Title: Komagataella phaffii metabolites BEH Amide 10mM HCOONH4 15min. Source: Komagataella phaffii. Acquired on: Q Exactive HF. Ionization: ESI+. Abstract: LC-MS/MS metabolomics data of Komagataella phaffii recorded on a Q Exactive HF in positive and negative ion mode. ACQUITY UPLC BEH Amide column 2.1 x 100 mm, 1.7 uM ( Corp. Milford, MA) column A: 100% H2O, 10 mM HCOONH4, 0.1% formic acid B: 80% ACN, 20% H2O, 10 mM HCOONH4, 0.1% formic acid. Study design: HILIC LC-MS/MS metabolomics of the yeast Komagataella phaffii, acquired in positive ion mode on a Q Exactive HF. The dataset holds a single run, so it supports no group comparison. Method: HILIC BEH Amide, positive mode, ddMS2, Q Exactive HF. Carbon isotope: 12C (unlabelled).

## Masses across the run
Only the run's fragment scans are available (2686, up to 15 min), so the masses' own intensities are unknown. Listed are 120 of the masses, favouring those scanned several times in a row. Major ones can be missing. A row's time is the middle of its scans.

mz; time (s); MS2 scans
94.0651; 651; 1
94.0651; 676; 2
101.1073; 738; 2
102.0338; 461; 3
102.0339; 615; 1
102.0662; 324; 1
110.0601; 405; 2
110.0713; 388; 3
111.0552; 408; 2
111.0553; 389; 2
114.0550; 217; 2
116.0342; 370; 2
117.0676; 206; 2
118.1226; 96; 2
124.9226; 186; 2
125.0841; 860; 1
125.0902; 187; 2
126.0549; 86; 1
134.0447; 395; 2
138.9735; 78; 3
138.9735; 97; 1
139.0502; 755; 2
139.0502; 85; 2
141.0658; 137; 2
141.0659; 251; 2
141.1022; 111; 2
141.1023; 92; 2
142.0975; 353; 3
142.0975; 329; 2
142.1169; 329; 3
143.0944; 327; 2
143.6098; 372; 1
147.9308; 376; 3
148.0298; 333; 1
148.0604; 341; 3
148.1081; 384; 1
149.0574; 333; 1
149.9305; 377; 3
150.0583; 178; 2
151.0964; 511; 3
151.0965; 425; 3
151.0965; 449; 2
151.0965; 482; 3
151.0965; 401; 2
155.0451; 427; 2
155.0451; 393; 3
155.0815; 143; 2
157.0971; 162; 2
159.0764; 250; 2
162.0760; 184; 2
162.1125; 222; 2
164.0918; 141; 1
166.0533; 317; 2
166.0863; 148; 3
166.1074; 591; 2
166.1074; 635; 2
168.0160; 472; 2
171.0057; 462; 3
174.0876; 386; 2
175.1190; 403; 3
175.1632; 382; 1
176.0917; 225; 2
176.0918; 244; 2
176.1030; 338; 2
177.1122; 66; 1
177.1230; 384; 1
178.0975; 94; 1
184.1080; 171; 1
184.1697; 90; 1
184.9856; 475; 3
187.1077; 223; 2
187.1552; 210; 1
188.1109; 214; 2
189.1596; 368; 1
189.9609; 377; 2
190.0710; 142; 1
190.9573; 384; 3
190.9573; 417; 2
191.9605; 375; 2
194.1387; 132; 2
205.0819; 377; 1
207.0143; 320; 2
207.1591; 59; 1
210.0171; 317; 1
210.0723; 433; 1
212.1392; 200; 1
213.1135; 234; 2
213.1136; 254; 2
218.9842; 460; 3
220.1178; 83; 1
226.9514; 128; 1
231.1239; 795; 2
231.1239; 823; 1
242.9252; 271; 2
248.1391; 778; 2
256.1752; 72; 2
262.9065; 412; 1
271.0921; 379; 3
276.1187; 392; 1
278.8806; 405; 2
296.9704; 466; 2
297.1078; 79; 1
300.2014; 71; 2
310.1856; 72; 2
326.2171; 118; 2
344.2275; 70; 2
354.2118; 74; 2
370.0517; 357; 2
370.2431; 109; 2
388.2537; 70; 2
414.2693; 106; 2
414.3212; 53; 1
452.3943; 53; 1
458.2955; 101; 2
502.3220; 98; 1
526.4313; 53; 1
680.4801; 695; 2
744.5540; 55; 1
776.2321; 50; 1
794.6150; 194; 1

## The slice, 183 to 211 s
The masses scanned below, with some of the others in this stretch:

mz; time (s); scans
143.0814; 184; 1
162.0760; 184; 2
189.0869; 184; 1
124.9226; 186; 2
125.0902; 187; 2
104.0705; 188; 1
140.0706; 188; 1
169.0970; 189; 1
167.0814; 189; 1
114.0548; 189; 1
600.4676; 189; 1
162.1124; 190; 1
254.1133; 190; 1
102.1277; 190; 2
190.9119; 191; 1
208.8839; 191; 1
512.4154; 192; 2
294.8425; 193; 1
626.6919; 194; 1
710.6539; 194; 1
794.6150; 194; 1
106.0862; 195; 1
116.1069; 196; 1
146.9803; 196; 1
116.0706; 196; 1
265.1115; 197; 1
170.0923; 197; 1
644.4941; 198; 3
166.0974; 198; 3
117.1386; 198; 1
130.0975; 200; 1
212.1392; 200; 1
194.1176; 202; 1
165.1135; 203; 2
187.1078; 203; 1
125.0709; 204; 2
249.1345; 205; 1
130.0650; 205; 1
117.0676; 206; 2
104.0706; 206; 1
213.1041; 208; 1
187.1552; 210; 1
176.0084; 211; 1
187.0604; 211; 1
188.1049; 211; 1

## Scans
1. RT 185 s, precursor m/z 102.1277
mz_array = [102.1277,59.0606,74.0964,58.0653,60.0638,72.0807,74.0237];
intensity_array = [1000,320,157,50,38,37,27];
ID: Ion formula C6H16N+; adduct and structure open.

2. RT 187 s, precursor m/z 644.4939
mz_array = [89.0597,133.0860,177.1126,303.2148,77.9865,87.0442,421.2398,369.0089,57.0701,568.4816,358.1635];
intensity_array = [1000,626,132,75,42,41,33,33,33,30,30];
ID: Likely formula C32H66O11 ([M+NH4]+, ion C32H70NO11+). Confidence 0.86. Class: Organooxygen compounds.
Annotated peaks: 87.0442 C4H7O2+; 89.0597 C4H9O2+; 133.0860 C6H13O3+; 177.1126 C8H17O4+
Ranked candidates for C32H66O11 [M+NH4]+: CCCCCCCCCCCCOCCOCCOCCOCCOCCOCCOCCOCCOCCOCCO (0.20); CC(C)CC(C)CC(CC(C)C)OCCOCCOCCOCCOCCOCCOCCOCCOCCOCCO (0.06); CCCCCCCCCCC(C)OCCOCCOCCOCCOCCOCCOCCOCCOCCOCCO (in silico) (0.04); something else (0.70)

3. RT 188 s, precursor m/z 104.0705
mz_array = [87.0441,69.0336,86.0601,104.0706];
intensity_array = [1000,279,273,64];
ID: [M+H]+ of C4H9NO2, probably gamma-Aminobutyric acid, NCCCC(=O)O. Confidence 0.75.
Annotated peaks: 69.0336 C4H5O+; 86.0601 C4H8NO+; 87.0441 C4H7O2+; 104.0706 precursor
Ranked candidates for C4H9NO2 [M+H]+: gamma-Aminobutyric acid, NCCCC(=O)O (0.75); something else (0.25)

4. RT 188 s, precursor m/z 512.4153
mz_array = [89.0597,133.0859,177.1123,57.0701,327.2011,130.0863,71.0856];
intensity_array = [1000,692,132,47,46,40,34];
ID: Likely formula C26H54O8 ([M+NH4]+, ion C26H58NO8+). Confidence 0.95. Class: Organooxygen compounds.
Annotated peaks: 57.0701 C4H9+; 89.0597 C4H9O2+; 133.0859 C6H13O3+; 177.1123 C8H17O4+; 327.2011 C14H31O8+

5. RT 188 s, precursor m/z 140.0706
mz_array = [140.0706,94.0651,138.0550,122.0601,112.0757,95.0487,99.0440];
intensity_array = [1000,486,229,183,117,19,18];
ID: Ion formula C7H10NO2+; adduct and structure open. Confidence 1.00.
Annotated peaks: 94.0651 C6H8N+; 112.0757 C6H10NO+; 122.0601 C7H8NO+; 140.0706 precursor

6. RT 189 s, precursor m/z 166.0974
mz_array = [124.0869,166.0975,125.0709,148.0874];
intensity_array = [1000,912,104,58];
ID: Ion formula C8H12N3O+; adduct and structure open. Confidence 1.00. Class: Organonitrogen compounds.
Annotated peaks: 124.0869 C6H10N3+; 125.0709 C6H9N2O+; 148.0874 C8H10N3+; 166.0975 precursor

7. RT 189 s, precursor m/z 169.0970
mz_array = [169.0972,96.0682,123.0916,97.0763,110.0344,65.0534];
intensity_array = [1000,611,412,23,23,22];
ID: Likely formula C8H12N2O2 ([M+H]+, ion C8H13N2O2+). Confidence 0.93.
Annotated peaks: 123.0916 C7H11N2+; 169.0972 precursor

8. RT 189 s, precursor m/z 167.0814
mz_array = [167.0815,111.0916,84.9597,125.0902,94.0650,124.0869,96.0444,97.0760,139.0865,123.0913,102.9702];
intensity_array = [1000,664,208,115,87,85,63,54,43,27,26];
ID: Likely formula C8H10N2O2 ([M+H]+, ion C8H11N2O2+). Confidence 0.85.
Annotated peaks: 94.0650 C6H8N+; 96.0444 C5H6NO+; 97.0760 C5H9N2+; 111.0916 C6H11N2+; 123.0913 C7H11N2+; 139.0865 C7H11N2O+; 167.0815 precursor
Ranked candidates for C8H10N2O2 [M+H]+: N-(2-formamidocyclohexa-1,3-dien-1-yl)formamide, O=CNC1=C(NC=O)CCC=C1 (0.10); CC1NC(=O)C2C=CCN2C1=O (in silico) (0.05); CC1NC(=O)C2CC=CN2C1=O (in silico) (0.03); something else (0.82)

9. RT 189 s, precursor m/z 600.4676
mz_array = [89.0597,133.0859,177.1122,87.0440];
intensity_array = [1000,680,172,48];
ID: [M+NH4]+ of C30H62O10: Polidocanol, CCCCCCCCCCCCOCCOCCOCCOCCOCCOCCOCCOCCOCCO, or an isomer much like it. Confidence 0.92. Class: Organooxygen compounds.
Annotated peaks: 87.0440 C4H7O2+; 89.0597 C4H9O2+; 133.0859 C6H13O3+; 177.1122 C8H17O4+
Ranked candidates for C30H62O10 [M+NH4]+: Polidocanol, CCCCCCCCCCCCOCCOCCOCCOCCOCCOCCOCCOCCOCCO (0.42); something else (0.58)

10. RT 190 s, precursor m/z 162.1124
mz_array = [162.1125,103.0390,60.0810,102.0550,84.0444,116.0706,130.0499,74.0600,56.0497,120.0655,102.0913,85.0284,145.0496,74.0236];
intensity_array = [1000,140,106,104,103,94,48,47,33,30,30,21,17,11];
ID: Ion formula C7H16NO3+; adduct and structure open. Confidence 1.00. Class: Organonitrogen compounds. Possibly formed in the source.
Annotated peaks: 56.0497 C3H6N+; 60.0810 C3H10N+; 74.0236 C2H4NO2+; 74.0600 C3H8NO+; 84.0444 C4H6NO+; 85.0284 C4H5O2+; 102.0550 C4H8NO2+; 102.0913 C5H12NO+; 103.0390 C4H7O3+; 116.0706 C5H10NO2+; 120.0655 C4H10NO3+; 162.1125 precursor

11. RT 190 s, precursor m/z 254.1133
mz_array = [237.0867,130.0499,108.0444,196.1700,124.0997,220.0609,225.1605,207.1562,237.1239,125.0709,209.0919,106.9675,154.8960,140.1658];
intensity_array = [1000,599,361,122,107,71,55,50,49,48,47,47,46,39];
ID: Ion formula C11H16N3O4+; adduct and structure open. Confidence 0.95. Class: Carboxylic acids and derivatives.
Annotated peaks: 108.0444 C6H6NO+; 125.0709 C6H9N2O+; 130.0499 C5H8NO3+; 209.0919 C10H13N2O3+; 237.0867 C11H13N2O4+

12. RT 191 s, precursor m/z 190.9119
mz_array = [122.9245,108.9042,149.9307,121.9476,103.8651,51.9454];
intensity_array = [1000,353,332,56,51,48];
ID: Likely inorganic or metal-containing ion. Confidence 0.65.

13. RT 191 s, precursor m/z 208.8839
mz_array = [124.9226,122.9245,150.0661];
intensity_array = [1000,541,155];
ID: Likely inorganic or metal-containing ion. Confidence 0.65.

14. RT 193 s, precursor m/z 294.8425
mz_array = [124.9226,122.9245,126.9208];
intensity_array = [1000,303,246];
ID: Likely inorganic or metal-containing ion. Confidence 0.80.

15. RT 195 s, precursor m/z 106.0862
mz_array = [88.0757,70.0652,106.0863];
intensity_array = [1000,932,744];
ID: [M+H]+ of C4H11NO2: Diethanolamine, OCCNCCO. Confidence 0.95. Class: Organonitrogen compounds.
Annotated peaks: 70.0652 C4H8N+; 88.0757 C4H10NO+; 106.0863 precursor
Ranked candidates for C4H11NO2 [M+H]+: Diethanolamine, OCCNCCO (0.95); something else (0.05)

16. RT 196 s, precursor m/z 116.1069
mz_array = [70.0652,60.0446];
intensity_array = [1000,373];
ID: Ion formula C6H14NO+; adduct and structure open. Confidence 0.99.
Annotated peaks: 60.0446 C2H6NO+; 70.0652 C4H8N+

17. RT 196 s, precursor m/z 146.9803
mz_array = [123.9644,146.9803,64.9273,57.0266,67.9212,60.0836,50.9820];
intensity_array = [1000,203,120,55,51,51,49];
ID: Likely inorganic or metal-containing ion. Confidence 0.65.

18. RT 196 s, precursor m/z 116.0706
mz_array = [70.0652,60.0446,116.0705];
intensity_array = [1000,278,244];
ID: Likely formula C5H9NO2 ([M+H]+, ion C5H10NO2+). Confidence 0.98. Class: Carboxylic acids and derivatives.
Annotated peaks: 60.0446 C2H6NO+; 70.0652 C4H8N+; 116.0705 precursor
Ranked candidates for C5H9NO2 [M+H]+: Proline, O=C(O)C1CCCN1 (0.36); something else (0.64)

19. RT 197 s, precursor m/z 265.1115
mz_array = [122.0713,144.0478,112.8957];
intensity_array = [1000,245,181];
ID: Ion formula C12H17N4OS+; adduct and structure open. Confidence 1.00. Class: Diazines.
Annotated peaks: 122.0713 C6H8N3+; 144.0478 C6H10NOS+

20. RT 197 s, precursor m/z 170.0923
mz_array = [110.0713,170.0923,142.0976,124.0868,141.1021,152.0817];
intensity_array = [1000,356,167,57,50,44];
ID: Likely formula C7H11N3O2 ([M+H]+, ion C7H12N3O2+). Confidence 0.98.
Annotated peaks: 110.0713 C5H8N3+; 124.0868 C6H10N3+; 142.0976 C6H12N3O+; 152.0817 C7H10N3O+; 170.0923 precursor
Ranked candidates for C7H11N3O2 [M+H]+: Histidine methyl ester, COC(=O)C(N)Cc1c[nH]cn1 (0.17); CC(=O)OC(N)Cc1cnc[nH]1 (in silico) (0.16); 2-methoxy-N-(2-methylpyrazol-3-yl)acetamide, COCC(=O)Nc1ccnn1C (0.04); something else (0.63)

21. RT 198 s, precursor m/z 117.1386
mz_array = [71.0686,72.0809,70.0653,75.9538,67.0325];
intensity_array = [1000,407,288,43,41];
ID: Best ion formula, uncertain: C6H17N2+. Some main peaks are unassigned, so the spectrum may be mixed.

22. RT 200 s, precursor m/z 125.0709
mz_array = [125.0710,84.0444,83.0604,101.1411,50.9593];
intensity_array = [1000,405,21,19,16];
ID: Ion formula C6H9N2O+; adduct and structure open. Confidence 0.99.
Annotated peaks: 83.0604 C4H7N2+; 84.0444 C4H6NO+; 125.0710 precursor

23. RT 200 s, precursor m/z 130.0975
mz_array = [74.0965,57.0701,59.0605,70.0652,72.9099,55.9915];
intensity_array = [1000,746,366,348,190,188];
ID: Ion formula C5H12N3O+; adduct and structure open. Confidence 0.99.
Annotated peaks: 57.0701 C4H9+; 59.0605 C2H7N2+; 70.0652 C4H8N+; 74.0965 C4H12N+

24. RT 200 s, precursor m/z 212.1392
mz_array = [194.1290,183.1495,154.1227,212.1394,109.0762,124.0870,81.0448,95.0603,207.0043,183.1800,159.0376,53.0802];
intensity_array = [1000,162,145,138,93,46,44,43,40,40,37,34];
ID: Likely formula C10H17N3O2 ([M+H]+, ion C10H18N3O2+). Confidence 0.79.
Annotated peaks: 81.0448 C4H5N2+; 95.0603 C5H7N2+; 109.0762 C6H9N2+; 124.0870 C6H10N3+; 154.1227 C9H16NO+; 194.1290 C10H16N3O+; 212.1394 precursor

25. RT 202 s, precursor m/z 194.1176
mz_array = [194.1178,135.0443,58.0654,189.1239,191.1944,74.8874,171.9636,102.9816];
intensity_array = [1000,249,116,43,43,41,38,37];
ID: Likely formula C11H15NO2 ([M+H]+, ion C11H16NO2+). Confidence 0.97.
Annotated peaks: 58.0654 C3H8N+; 135.0443 C8H7O2+; 194.1178 precursor
Ranked candidates for C11H15NO2 [M+H]+: 1,3-Benzodioxolylbutanamine, CCC(N)Cc1ccc2c(c1)OCO2 (0.14); something else (0.86)

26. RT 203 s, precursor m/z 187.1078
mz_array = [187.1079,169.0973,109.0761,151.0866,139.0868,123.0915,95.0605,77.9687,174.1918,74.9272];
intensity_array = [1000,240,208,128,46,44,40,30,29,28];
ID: Likely formula C8H14N2O3 ([M+H]+, ion C8H15N2O3+). Confidence 0.92. Class: Azoles.
Annotated peaks: 95.0605 C5H7N2+; 109.0761 C6H9N2+; 123.0915 C7H11N2+; 139.0868 C7H11N2O+; 151.0866 C8H11N2O+; 169.0973 C8H13N2O2+; 187.1079 precursor

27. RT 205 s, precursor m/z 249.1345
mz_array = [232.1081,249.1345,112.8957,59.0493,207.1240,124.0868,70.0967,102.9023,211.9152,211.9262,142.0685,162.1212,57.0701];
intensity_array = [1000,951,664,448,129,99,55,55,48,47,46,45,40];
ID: Neutral losses: NH3 to 232.1081, C2H2O to 207.1240. Low-mass fragments fit 124.0868 C6H10N3+, 59.0493 C3H7O+.

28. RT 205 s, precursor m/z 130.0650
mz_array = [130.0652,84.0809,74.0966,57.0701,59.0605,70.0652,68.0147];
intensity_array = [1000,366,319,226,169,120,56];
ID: Best ion formula, uncertain: C9H8N+.

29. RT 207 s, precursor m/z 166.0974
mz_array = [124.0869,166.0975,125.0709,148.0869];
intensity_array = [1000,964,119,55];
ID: Ion formula C8H12N3O+; adduct and structure open. Confidence 1.00. Class: Organonitrogen compounds.
Annotated peaks: 124.0869 C6H10N3+; 125.0709 C6H9N2O+; 148.0869 C8H10N3+; 166.0975 precursor

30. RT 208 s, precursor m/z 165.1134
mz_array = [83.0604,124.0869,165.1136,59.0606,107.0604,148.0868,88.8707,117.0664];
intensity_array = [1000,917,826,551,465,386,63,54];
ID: Ion formula C8H13N4+; adduct and structure open. Confidence 1.00.
Annotated peaks: 59.0606 C2H7N2+; 83.0604 C4H7N2+; 107.0604 C6H7N2+; 124.0869 C6H10N3+; 148.0868 C8H10N3+; 165.1136 precursor

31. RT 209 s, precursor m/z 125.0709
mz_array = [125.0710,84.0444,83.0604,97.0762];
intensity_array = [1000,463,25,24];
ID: Ion formula C6H9N2O+; adduct and structure open. Confidence 1.00.
Annotated peaks: 83.0604 C4H7N2+; 84.0444 C4H6NO+; 97.0762 C5H9N2+; 125.0710 precursor

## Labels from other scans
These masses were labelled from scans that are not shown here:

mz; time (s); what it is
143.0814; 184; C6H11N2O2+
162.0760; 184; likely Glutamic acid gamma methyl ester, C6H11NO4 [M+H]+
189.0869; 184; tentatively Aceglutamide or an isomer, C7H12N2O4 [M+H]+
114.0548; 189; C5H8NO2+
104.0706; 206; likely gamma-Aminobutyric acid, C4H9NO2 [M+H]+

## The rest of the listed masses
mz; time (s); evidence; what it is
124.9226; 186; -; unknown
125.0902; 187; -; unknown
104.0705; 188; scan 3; likely gamma-Aminobutyric acid, C4H9NO2 [M+H]+
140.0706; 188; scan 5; C7H10NO2+
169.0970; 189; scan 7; probably C8H12N2O2 [M+H]+
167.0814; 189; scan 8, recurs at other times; probably C8H10N2O2 [M+H]+ (perhaps background, or a peak's tail)
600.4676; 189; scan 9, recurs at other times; Polidocanol or an isomer, C30H62O10 [M+NH4]+, usually a lab contaminant (perhaps background, or a peak's tail)
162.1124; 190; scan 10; C7H16NO3+
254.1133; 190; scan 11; C11H16N3O4+
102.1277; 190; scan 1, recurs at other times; probably C6H16N+ (perhaps background, or a peak's tail)
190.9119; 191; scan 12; probably an inorganic or metal-containing ion
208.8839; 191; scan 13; probably an inorganic or metal-containing ion
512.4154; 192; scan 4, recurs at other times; probably C26H54O8 [M+NH4]+ (perhaps background, or a peak's tail)
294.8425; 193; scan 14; probably an inorganic or metal-containing ion
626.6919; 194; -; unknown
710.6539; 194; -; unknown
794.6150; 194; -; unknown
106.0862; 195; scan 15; Diethanolamine, C4H11NO2 [M+H]+, usually a lab contaminant
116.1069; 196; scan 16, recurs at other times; C6H14NO+ (perhaps background, or a peak's tail)
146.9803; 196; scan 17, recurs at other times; probably an inorganic or metal-containing ion (perhaps background, or a peak's tail)
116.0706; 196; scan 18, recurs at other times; probably C5H9NO2 [M+H]+ (perhaps background, or a peak's tail)
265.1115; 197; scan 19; C12H17N4OS+
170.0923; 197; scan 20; probably C7H11N3O2 [M+H]+
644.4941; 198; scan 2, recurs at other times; probably C32H66O11 [M+NH4]+ (perhaps background, or a peak's tail)
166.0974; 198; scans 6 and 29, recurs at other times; C8H12N3O+ (perhaps background, or a peak's tail)
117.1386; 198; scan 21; tentatively C6H17N2+ (the spectrum may be mixed)
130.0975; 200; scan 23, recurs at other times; C5H12N3O+ (perhaps background, or a peak's tail)
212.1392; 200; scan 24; probably C10H17N3O2 [M+H]+
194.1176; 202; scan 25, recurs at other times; probably C11H15NO2 [M+H]+ (perhaps background, or a peak's tail)
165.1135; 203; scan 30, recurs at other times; C8H13N4+ (perhaps background, or a peak's tail)
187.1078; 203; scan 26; probably C8H14N2O3 [M+H]+
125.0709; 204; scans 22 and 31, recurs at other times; C6H9N2O+ (perhaps background, or a peak's tail)
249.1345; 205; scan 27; unknown
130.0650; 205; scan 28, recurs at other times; tentatively C9H8N+ (perhaps background, or a peak's tail)
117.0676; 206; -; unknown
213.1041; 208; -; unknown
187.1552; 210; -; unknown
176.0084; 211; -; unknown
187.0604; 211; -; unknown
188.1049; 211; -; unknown